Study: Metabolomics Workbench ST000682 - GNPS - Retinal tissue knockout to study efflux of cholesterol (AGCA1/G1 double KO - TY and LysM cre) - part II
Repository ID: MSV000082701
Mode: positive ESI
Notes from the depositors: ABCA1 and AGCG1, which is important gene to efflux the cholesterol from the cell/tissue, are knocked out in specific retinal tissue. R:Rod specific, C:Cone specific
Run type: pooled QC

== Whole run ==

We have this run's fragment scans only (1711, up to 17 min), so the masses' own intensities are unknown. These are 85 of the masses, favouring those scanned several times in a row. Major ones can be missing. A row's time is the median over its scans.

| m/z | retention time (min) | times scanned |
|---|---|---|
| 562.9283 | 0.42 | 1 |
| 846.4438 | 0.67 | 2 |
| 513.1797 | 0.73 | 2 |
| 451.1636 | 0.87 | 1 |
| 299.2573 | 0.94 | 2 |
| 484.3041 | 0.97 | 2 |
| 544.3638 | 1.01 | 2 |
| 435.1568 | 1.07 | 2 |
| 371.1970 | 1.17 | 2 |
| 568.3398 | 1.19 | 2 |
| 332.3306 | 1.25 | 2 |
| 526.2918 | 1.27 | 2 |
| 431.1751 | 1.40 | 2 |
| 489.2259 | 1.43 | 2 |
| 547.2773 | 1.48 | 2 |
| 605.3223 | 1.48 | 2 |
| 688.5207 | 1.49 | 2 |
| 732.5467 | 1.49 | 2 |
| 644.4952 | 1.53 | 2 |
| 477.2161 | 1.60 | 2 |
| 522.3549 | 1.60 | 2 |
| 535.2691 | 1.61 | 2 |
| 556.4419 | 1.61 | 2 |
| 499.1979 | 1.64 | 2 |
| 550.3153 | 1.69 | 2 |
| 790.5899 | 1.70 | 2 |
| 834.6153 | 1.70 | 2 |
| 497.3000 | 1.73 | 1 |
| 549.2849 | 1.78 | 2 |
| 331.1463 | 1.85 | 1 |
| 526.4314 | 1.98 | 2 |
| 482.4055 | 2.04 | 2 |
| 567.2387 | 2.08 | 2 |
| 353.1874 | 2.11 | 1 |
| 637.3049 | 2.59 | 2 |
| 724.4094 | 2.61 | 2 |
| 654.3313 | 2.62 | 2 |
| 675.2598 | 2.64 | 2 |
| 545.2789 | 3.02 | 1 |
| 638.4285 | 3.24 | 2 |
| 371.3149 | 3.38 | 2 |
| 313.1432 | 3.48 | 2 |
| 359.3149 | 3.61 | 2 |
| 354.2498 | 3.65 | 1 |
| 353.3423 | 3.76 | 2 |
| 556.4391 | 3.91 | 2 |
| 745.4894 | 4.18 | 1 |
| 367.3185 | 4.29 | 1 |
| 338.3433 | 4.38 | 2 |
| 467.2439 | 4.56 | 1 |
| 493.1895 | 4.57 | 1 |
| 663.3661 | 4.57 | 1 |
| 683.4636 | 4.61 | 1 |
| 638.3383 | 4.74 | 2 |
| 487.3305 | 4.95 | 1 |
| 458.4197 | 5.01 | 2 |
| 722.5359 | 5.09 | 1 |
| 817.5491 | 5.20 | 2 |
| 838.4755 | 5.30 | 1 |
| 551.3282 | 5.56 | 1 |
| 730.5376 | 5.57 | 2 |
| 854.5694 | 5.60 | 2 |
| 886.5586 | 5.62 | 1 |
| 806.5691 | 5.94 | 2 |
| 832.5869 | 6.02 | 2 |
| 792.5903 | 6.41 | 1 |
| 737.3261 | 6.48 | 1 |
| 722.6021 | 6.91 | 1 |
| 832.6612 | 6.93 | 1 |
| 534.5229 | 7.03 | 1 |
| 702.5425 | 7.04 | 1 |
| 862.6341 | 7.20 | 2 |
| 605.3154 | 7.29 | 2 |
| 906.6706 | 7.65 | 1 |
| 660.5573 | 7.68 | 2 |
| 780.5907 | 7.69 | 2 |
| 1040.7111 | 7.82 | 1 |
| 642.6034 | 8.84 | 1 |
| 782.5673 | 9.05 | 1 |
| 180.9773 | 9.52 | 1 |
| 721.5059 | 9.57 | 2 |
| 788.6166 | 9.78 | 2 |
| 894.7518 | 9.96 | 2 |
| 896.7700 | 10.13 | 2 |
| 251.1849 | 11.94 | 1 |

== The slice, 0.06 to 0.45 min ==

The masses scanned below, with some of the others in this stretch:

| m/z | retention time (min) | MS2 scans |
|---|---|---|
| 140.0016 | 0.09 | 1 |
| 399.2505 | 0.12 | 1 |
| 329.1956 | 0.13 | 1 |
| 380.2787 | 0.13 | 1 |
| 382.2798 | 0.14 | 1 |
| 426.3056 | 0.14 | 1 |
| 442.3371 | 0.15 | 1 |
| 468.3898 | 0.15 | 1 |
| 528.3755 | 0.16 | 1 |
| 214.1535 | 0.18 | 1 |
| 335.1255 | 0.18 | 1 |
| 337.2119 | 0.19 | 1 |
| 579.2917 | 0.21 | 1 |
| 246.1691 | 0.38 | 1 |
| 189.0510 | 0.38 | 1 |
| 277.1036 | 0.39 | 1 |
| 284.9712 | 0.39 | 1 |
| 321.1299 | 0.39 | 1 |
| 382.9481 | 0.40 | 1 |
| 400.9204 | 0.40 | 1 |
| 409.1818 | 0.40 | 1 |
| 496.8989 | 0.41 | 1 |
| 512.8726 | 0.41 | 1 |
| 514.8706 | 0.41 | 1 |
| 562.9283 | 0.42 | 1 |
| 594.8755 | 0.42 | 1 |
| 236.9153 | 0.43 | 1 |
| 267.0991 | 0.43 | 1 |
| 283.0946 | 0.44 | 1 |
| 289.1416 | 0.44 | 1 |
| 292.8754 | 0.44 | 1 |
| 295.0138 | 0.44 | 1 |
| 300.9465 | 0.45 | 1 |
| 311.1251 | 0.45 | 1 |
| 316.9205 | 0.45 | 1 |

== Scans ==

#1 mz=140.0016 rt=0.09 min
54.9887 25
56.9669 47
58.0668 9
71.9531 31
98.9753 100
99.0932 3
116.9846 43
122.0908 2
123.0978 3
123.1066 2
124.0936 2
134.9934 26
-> Reads as inorganic or metal-containing ion. (p = 0.80)

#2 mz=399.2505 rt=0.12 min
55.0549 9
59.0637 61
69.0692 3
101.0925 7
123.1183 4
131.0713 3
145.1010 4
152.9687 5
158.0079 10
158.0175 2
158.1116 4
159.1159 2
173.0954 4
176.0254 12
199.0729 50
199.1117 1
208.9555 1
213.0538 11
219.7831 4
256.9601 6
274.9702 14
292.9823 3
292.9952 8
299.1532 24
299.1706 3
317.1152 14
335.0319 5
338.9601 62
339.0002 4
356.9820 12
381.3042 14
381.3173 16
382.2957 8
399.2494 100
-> Tentative composition C18H40O7P+.

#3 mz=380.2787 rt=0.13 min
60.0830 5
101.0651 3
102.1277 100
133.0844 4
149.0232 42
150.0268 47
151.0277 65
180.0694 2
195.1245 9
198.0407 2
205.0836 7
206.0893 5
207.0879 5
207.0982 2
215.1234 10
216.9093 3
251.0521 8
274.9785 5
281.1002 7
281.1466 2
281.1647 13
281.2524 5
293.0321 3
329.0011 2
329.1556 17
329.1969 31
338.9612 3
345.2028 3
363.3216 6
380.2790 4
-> Tentative composition C22H38NO4+. This scan alone may not settle the call. (p = 0.82).
Peak formulas, by exact mass: m/z 102.1277 C6H16N+; m/z 149.0232 C8H5O3+; m/z 151.0277 C7H5NO3+•; m/z 380.2790 precursor

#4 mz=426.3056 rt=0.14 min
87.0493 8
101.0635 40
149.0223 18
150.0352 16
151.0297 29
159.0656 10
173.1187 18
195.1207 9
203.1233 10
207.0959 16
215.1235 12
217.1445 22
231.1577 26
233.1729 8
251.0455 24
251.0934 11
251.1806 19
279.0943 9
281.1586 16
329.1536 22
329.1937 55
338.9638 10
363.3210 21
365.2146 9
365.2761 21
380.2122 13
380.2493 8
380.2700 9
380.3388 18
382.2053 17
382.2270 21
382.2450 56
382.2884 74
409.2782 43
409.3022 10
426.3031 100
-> Losses from the precursor: NH3 to 409.2782.

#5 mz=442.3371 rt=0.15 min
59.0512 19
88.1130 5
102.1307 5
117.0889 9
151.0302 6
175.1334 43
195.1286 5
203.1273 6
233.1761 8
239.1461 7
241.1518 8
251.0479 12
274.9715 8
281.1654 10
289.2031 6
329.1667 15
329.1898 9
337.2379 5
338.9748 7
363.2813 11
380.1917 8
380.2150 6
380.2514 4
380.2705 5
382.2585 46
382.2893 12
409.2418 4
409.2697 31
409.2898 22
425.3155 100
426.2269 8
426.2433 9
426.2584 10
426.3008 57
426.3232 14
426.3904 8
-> Tentative composition C21H48NO8+. This scan alone may not settle the call.

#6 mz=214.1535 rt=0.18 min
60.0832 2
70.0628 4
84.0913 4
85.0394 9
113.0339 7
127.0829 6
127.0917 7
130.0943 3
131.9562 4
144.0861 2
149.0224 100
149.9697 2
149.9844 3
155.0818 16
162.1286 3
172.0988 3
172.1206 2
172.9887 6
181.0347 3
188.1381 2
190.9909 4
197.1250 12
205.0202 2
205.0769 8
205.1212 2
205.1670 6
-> Tentative composition C10H20N3O2+. The call may need more than this one scan. Some main peaks are unassigned, so the spectrum may be mixed.

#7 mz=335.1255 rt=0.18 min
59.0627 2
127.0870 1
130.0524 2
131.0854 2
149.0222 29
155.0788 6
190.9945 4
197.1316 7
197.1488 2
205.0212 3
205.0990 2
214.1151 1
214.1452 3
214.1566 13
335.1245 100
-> [M+Na]+ of C19H20O4; probably Benzyl butyl phthalate, CCCCOC(=O)c1ccccc1C(=O)OCc1ccccc1 or a near isomer. (p = 0.79). Likely class: Benzene and substituted derivatives. Another ion of the same compound would help confirm this.
Peak formulas, by exact mass: m/z 131.0854 C10H11+; m/z 149.0222 C6H6NaO3+; m/z 335.1245 precursor

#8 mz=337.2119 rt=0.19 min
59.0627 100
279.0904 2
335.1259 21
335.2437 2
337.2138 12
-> Tentative composition C18H29N2O4+. Some main peaks are unassigned, so the spectrum may be mixed.

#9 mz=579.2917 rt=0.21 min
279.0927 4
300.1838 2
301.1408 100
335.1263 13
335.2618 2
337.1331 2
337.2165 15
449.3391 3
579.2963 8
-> Ion formula C32H44NaO8+; adduct and structure open. This scan alone may not settle the call. (p = 0.93).
Peak formulas, by exact mass: m/z 301.1408 C16H22NaO4+; m/z 579.2963 precursor

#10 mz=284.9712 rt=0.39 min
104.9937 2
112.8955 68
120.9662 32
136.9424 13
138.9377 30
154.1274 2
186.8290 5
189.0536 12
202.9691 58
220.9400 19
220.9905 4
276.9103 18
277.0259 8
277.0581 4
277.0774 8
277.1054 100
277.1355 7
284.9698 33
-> Reads as inorganic or metal-containing ion. This scan alone may not settle the call. (p = 0.56)

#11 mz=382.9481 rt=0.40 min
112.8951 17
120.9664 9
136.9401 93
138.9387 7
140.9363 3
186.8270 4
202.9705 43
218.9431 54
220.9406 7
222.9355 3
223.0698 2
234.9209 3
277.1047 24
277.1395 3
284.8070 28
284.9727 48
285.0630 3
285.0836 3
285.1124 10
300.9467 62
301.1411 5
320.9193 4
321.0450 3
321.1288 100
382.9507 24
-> Reads as inorganic or metal-containing ion. (p = 0.80)

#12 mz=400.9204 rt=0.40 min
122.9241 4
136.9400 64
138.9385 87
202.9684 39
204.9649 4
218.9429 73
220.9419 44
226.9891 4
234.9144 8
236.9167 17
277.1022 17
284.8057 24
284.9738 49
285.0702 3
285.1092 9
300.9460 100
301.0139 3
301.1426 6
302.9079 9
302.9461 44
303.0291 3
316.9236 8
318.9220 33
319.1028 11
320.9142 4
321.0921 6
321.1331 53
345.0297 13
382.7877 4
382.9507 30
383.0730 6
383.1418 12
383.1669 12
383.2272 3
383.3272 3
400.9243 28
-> Reads as inorganic or metal-containing ion. (p = 0.80)

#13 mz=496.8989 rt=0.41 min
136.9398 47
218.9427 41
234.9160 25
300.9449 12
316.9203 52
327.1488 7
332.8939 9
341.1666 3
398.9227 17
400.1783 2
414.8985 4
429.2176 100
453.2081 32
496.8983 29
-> Reads as inorganic or metal-containing ion. (p = 0.80)

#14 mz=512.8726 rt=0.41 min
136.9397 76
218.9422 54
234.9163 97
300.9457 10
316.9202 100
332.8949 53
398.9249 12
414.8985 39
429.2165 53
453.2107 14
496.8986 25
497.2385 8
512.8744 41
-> Reads as inorganic or metal-containing ion. (p = 0.80)

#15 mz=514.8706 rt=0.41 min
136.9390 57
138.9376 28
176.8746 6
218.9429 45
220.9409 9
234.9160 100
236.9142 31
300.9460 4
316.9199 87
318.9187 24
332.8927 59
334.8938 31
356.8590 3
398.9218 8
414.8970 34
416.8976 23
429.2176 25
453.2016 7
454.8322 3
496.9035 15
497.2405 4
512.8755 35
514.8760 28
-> Reads as inorganic or metal-containing ion. (p = 0.80)

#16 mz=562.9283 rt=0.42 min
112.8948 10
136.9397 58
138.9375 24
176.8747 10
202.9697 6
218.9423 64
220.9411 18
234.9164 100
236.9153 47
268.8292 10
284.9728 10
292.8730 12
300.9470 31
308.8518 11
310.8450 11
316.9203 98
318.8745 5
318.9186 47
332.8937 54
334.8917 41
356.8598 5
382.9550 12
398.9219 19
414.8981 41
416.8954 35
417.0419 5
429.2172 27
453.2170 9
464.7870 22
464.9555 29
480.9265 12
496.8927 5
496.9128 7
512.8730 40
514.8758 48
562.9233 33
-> Reads as inorganic or metal-containing ion. (p = 0.80)

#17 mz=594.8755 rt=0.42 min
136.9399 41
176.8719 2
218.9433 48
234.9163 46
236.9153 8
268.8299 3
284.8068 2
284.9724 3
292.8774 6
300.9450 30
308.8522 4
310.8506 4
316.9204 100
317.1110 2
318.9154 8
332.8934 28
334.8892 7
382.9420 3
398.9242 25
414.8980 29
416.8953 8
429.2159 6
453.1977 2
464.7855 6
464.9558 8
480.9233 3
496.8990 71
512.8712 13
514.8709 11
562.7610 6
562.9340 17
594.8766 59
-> Reads as inorganic or metal-containing ion. (p = 0.80)

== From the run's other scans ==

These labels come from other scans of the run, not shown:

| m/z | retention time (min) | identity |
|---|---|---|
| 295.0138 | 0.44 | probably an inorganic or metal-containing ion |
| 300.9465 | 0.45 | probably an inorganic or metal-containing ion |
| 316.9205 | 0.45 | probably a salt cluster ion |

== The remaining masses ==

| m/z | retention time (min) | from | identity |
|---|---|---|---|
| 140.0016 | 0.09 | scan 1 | probably an inorganic or metal-containing ion |
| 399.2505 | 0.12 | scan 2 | tentatively C18H40O7P+ |
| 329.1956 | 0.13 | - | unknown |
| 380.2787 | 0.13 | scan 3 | tentatively C22H38NO4+ |
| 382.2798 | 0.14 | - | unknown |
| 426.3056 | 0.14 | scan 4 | unknown |
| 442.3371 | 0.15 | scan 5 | tentatively C21H48NO8+ |
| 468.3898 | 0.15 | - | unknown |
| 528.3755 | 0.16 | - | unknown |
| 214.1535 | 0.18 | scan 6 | tentatively C10H20N3O2+ (the spectrum may be mixed) |
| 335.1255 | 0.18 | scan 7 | likely Benzyl butyl phthalate or an isomer, C19H20O4 [M+Na]+, usually a lab contaminant |
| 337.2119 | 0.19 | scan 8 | tentatively C18H29N2O4+ (the spectrum may be mixed) |
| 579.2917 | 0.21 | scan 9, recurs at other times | probably C32H44NaO8+ (perhaps background, or a peak's tail) |
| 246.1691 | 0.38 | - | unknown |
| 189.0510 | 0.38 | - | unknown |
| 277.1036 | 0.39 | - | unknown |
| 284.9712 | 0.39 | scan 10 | probably an inorganic or metal-containing ion |
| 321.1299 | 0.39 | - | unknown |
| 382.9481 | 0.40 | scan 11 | probably an inorganic or metal-containing ion |
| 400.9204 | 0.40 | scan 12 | probably an inorganic or metal-containing ion |
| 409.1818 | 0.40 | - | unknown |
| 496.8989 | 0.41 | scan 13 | probably an inorganic or metal-containing ion |
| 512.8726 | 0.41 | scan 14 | probably an inorganic or metal-containing ion |
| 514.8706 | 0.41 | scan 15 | probably an inorganic or metal-containing ion |
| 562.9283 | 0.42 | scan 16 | probably an inorganic or metal-containing ion |
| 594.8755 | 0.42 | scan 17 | probably an inorganic or metal-containing ion |
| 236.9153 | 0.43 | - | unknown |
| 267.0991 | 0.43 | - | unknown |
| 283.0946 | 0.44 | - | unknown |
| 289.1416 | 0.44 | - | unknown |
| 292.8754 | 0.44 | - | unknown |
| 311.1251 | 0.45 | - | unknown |